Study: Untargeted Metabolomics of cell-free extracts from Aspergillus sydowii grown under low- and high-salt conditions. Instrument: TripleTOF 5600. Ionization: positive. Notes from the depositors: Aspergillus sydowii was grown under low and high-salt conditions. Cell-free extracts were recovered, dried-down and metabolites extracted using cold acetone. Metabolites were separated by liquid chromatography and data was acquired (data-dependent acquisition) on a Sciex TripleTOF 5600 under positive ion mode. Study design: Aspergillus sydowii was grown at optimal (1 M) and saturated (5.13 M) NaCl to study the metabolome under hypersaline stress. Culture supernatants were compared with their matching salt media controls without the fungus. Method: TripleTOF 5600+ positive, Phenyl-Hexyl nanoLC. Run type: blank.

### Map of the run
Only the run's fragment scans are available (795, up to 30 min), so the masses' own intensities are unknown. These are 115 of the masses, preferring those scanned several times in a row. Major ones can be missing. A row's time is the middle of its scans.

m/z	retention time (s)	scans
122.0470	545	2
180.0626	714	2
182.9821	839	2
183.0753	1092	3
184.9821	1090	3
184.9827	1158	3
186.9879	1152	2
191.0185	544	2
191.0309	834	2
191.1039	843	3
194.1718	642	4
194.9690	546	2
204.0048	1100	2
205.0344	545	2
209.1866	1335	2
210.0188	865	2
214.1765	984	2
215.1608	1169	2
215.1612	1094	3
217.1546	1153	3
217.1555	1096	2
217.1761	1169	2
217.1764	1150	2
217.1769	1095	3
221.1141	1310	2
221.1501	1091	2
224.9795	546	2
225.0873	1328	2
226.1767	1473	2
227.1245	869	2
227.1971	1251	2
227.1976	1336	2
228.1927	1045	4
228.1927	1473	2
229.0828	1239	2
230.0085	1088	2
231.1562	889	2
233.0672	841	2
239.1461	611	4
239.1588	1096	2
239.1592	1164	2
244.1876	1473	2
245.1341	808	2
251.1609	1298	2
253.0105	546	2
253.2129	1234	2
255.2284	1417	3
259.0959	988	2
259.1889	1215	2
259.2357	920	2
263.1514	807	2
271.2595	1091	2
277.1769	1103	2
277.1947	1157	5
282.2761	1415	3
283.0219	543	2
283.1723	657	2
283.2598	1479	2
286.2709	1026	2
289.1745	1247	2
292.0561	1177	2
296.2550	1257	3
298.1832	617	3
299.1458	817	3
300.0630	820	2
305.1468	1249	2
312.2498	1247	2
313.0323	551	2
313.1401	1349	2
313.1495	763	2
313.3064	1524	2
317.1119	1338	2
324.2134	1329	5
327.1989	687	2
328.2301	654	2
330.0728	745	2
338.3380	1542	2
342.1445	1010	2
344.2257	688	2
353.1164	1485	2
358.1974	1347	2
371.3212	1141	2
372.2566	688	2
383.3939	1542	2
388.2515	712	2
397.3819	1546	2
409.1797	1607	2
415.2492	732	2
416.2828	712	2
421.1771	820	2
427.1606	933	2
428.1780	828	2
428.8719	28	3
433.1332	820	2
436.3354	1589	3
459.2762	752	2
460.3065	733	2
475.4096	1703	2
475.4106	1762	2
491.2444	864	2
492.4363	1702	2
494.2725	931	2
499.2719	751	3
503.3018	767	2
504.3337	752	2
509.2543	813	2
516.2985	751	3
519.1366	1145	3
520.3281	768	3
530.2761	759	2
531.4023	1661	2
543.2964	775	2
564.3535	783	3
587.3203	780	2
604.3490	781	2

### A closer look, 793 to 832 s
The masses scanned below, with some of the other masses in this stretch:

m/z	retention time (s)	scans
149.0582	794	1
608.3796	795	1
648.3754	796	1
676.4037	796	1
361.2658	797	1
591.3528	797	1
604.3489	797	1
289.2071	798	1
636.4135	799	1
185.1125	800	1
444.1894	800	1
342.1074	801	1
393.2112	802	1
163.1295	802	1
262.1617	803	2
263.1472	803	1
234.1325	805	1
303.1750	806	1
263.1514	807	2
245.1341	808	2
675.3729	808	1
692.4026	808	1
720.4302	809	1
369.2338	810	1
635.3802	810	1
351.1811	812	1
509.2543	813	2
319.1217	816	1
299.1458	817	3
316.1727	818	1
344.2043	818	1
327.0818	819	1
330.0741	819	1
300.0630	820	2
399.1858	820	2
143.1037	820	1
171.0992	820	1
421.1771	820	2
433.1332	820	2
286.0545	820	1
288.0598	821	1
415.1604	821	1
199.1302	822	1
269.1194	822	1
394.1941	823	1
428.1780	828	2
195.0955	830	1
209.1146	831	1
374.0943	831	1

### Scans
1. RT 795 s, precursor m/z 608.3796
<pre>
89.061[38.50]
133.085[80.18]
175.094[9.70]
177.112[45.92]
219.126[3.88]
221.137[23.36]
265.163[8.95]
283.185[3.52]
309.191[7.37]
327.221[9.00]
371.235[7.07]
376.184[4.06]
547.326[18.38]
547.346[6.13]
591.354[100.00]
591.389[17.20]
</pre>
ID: [M+NH4]+ of C26H54O14, probably HO-PEG13-OH, OCCOCCOCCOCCOCCOCCOCCOCCOCCOCCOCCOCCOCCO. Confidence 0.77. Class: Organooxygen compounds. This scan alone may not settle the call.
Chance of each structure for C26H54O14 [M+NH4]+: HO-PEG13-OH, OCCOCCOCCOCCOCCOCCOCCOCCOCCOCCOCCOCCOCCO (77%); other (23%)
Peak assignments: 89.061 = C4H9O2+ (piece *CCOCCO); 133.085 = C6H13O3+ (piece *CCOCCOCCO); 177.112 = C8H17O4+ (piece *CCOCCOCCOCCO); 221.137 = C10H21O5+ (piece *CCOCCOCCOCCOCCO); 265.163 = C12H25O6+ (piece *CCOCCOCCOCCOCCOCCO); 309.191 = C14H29O7+ (piece *CCOCCOCCOCCOCCOCCOCCO); 376.184 = C13H30NO11+; 591.354 = C26H55O14+

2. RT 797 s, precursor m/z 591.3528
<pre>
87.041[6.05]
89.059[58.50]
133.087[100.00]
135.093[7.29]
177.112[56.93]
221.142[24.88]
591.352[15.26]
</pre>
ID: Appears at about the same time as scan 1, and the two masses fit one molecule, C26H54O14, as [M+NH4]+ there and [M+H]+ here. Tentative: HO-PEG13-OH (C26H54O14, [M+H]+), C(COCCOCCOCCOCCOCCOCCOCCOCCOCCOCCOCCO)OCCO, or a close isomer.
Peak assignments: 89.059 = C4H9O2+; 133.087 = C6H13O3+; 177.112 = C8H17O4+

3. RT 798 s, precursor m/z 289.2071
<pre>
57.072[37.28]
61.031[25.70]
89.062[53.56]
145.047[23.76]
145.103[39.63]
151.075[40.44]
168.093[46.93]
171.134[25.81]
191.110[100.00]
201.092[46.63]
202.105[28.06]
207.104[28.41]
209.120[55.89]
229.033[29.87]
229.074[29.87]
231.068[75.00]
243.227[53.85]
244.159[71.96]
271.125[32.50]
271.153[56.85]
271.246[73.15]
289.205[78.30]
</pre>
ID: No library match. Formula: undetermined. Fragments with one fitting formula: 57.072 C4H9+.

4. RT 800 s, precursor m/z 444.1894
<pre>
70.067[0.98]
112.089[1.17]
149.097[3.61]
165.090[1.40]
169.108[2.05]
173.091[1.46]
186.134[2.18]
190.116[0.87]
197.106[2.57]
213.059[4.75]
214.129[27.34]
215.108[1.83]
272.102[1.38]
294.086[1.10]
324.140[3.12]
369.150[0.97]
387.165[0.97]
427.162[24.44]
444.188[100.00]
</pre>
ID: Likely formula C18H29N5O6S ([M+H]+, ion C18H30N5O6S+). Confidence 0.98. Class: Carboxylic acids and derivatives.
Peak assignments: 149.097 = C10H13O+; 169.108 = C7H13N4O+; 173.091 = C7H13N2O3+; 186.134 = C7H16N5O+; 213.059 = C10H13O3S+; 324.140 = C15H22N3O3S+; 427.162 = C18H27N4O6S+; 444.188 = precursor

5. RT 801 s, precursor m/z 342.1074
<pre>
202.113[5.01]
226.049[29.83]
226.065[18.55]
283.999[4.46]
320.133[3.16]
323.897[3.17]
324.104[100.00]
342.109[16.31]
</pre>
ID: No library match. Candidate ion formulas, none certain: C15H21NO6P+ 0.12.

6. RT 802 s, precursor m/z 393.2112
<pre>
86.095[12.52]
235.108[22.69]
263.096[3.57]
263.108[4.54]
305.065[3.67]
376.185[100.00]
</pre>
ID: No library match. Candidate ion formulas, none certain: C19H29N4O5+ 0.31. Losses from the precursor: NH3 to 376.185. Fragments with one fitting formula: 86.095 C5H12N+.

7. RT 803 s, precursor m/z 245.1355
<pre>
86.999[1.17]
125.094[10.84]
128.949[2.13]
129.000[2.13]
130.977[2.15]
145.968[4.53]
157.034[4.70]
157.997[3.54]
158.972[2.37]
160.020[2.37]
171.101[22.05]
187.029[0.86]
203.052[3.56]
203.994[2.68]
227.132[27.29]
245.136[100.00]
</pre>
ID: Ion formula probably C12H21O5+. This scan alone may not settle the call.

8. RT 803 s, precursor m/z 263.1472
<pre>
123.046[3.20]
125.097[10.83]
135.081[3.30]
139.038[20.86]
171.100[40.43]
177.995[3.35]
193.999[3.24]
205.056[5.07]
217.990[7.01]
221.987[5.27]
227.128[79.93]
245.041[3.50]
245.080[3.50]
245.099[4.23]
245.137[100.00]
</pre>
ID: Likely formula C12H22O6 ([M+H]+, ion C12H23O6+). Confidence 0.90. Class: Hydroxy acids and derivatives.
Peak assignments: 125.097 = C8H13O+; 139.038 = C7H7O3+; 171.100 = C9H15O3+; 227.128 = C12H19O4+; 245.137 = C12H21O5+

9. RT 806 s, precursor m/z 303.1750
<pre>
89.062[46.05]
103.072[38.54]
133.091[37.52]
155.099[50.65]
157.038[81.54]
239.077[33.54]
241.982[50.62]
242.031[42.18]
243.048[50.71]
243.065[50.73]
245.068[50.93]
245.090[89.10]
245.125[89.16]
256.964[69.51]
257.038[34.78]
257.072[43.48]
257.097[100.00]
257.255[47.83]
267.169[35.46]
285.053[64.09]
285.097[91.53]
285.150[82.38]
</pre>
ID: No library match. Formula: undetermined.

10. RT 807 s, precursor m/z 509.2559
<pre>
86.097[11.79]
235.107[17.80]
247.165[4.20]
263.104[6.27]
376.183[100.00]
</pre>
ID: Likely formula C24H36N4O8 ([M+H]+, ion C24H37N4O8+). Confidence 0.92. Class: Polypeptides.
Peak assignments: 86.097 = C5H12N+; 247.165 = C11H23N2O4+; 263.104 = C13H15N2O4+

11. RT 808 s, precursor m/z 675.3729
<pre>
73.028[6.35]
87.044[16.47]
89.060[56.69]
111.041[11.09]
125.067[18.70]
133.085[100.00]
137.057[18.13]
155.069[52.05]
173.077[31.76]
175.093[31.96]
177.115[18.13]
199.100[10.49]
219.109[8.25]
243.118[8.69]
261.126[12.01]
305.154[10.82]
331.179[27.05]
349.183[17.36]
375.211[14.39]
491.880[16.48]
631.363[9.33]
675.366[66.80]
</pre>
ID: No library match. Formula: undetermined. Fragments with one fitting formula: 89.060 C4H9O2+, 87.044 C4H7O2+, 73.028 C3H5O2+. Possible markers: 89.060 (polyethylene glycol unit).

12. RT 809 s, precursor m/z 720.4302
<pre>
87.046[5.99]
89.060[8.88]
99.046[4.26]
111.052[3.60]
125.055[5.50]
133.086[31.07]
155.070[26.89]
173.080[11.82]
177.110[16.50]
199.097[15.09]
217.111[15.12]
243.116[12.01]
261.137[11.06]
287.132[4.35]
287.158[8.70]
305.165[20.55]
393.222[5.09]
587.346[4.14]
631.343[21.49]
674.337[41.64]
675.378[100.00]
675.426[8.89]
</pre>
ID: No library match. Formula: undetermined. Losses from the precursor: C2H7N to 675.378. Fragments with one fitting formula: 89.060 C4H9O2+.

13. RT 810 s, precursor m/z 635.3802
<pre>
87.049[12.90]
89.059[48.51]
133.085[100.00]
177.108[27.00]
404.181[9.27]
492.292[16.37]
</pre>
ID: [M+H]+ of C28H58O15, probably HO-PEG14-OH, OCCOCCOCCOCCOCCOCCOCCOCCOCCOCCOCCOCCOCCOCCO. Confidence 0.76. Class: Organooxygen compounds. This scan alone may not settle the call.
Chance of each structure for C28H58O15 [M+H]+: HO-PEG14-OH, OCCOCCOCCOCCOCCOCCOCCOCCOCCOCCOCCOCCOCCOCCO (76%); other (24%)
Peak assignments: 89.059 = C4H9O2+ (piece *CCOCCO); 133.085 = C6H13O3+ (piece *CCOCCOCCO)

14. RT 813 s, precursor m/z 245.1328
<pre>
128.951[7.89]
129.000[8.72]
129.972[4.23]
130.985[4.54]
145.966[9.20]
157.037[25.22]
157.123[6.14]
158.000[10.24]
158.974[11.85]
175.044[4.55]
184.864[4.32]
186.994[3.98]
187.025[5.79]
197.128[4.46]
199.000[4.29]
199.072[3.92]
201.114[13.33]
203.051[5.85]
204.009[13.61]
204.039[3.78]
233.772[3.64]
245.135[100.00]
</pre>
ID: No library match. Formula: undetermined. Losses from the precursor: CH4S to 197.128.

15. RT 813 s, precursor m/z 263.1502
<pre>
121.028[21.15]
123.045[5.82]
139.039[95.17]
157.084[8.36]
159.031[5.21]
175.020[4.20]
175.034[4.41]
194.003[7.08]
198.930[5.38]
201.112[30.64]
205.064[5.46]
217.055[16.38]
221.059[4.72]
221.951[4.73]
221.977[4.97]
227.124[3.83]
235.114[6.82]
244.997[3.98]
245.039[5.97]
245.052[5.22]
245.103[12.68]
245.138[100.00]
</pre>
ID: Likely formula C12H22O6 ([M+H]+, ion C12H23O6+). This scan alone may not settle the call. Confidence 0.81.
Peak assignments: 121.028 = C7H5O2+; 123.045 = C7H7O2+; 139.039 = C7H7O3+; 201.112 = C10H17O4+; 245.138 = C12H21O5+

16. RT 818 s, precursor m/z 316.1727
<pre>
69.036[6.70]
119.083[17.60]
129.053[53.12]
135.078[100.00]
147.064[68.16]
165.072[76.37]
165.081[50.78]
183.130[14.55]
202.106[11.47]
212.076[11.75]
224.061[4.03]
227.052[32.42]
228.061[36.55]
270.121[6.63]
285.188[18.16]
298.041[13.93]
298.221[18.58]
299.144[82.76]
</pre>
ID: Ion formula probably C15H26NO6+. This scan alone may not settle the call. Much of the strong signal is not assigned to this ion.

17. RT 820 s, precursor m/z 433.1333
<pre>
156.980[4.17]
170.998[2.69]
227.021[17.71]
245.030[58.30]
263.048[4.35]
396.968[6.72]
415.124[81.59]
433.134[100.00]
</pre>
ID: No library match. Candidate ion formulas, none certain: C23H21N4O3S+ 0.18. Losses from the precursor: H2O to 415.124.

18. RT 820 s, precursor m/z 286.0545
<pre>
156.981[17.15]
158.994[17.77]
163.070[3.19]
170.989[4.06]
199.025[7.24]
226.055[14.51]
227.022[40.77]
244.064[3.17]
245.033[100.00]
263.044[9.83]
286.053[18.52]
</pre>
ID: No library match. Candidate ion formulas, none certain: C9H12ClF3N3O2+ 0.10.

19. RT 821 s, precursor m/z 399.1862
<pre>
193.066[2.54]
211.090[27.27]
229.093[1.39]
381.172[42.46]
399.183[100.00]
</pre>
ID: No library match. Candidate ion formulas, none certain: C21H27N4O2S+ 0.11.

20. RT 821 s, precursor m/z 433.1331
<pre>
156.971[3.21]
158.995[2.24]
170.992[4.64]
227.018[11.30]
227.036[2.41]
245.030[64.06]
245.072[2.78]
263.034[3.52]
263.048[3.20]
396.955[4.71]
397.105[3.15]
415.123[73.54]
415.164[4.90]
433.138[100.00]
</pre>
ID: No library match. Candidate ion formulas, none certain: C20H22FN4O4S+ 0.25. Losses from the precursor: H2O to 415.123.

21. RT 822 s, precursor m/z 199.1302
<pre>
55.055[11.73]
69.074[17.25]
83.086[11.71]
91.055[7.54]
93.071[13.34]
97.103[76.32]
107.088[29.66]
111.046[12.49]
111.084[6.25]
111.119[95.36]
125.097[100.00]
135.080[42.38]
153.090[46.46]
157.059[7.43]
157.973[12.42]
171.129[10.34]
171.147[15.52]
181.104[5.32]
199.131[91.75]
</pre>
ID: Composition C11H19O3+; not identified further. Confidence 1.00.
Peak assignments: 55.055 = C4H7+; 83.086 = C6H11+; 91.055 = C7H7+; 93.071 = C7H9+; 97.103 = C7H13+; 111.046 = C6H7O2+; 111.119 = C8H15+; 125.097 = C8H13O+; 135.080 = C9H11O+; 153.090 = C9H13O2+; 199.131 = precursor

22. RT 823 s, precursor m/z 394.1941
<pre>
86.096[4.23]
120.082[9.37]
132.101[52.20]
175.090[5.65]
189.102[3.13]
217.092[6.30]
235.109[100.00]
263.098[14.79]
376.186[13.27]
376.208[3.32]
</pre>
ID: Likely formula C19H27N3O6 ([M+H]+, ion C19H28N3O6+). Confidence 0.99. Class: Polypeptides.
Chance of each structure for C19H27N3O6 [M+H]+: Asp-Phe-Leu, CC(C)CC(NC(=O)C(Cc1ccccc1)NC(=O)C(N)CC(=O)O)C(=O)O (6%); Asp-Phe-Ile, CCC(C)C(NC(=O)C(Cc1ccccc1)NC(=O)C(N)CC(=O)O)C(=O)O (6%); other (88%)
Peak assignments: 86.096 = C5H12N+; 120.082 = C8H10N+; 132.101 = C6H14NO2+; 235.109 = C12H15N2O3+; 376.186 = C19H26N3O5+

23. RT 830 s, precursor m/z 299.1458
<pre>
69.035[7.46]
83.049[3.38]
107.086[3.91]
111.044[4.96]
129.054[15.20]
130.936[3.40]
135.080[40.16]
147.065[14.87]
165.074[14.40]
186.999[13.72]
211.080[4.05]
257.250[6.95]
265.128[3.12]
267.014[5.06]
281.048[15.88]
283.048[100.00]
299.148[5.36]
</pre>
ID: Ion formula probably C15H23O6+. This scan alone may not settle the call. Much of the strong signal is not assigned to this ion.

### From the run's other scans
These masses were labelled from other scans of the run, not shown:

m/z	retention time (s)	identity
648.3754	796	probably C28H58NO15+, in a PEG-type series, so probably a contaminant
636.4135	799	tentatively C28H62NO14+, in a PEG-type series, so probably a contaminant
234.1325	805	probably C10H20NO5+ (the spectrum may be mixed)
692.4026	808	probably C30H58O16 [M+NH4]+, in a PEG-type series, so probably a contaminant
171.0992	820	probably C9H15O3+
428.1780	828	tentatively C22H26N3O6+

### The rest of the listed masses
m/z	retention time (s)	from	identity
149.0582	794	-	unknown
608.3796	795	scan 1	likely HO-PEG13-OH, C26H54O14 [M+NH4]+, usually a lab contaminant
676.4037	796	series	likely an ethoxylated polymer, in a series 44.026 Da apart in neutral mass
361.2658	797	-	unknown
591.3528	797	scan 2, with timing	probably [M+H]+ of the molecule that gives 608.3796 (likely HO-PEG13-OH), usually a lab contaminant
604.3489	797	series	likely an ethoxylated polymer, in a series 44.026 Da apart in neutral mass
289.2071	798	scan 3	unknown
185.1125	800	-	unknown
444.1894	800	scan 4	probably C18H29N5O6S [M+H]+
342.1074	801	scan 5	unknown
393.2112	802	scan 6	unknown
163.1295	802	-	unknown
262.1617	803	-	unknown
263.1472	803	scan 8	probably C12H22O6 [M+H]+
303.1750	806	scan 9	unknown
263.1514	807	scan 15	probably C12H22O6 [M+H]+
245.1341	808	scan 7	tentatively C12H21O5+
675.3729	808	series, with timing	probably [M+H]+ of the molecule that gives 692.4026 (C30H58O16), in a PEG-type series, so probably a contaminant
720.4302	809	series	likely an ethoxylated polymer, in a series 44.026 Da apart in neutral mass
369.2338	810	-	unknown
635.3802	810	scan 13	likely HO-PEG14-OH, C28H58O15 [M+H]+, usually a lab contaminant
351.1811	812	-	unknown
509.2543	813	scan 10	probably C24H36N4O8 [M+H]+
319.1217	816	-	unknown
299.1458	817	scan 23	tentatively C15H23O6+ (the spectrum may be mixed)
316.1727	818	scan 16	tentatively C15H26NO6+ (the spectrum may be mixed)
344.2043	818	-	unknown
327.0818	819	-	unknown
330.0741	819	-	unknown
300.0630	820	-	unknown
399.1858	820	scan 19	unknown
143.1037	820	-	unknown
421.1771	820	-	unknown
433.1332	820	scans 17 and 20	unknown
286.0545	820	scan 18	unknown
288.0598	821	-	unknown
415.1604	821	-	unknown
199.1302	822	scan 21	C11H19O3+
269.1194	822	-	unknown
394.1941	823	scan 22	probably C19H27N3O6 [M+H]+
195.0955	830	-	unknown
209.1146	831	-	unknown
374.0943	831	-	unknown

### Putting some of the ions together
- At 795 s, 2 masses probably come from one molecule, likely HO-PEG13-OH (C26H54O14), usually a lab contaminant: 608.3796 [M+NH4]+ and 591.3528 [M+H]+.
- At 808 s, 2 masses probably come from one molecule, C30H58O16, in a PEG-type series, so probably a contaminant: 692.4026 [M+NH4]+ and 675.3729 [M+H]+.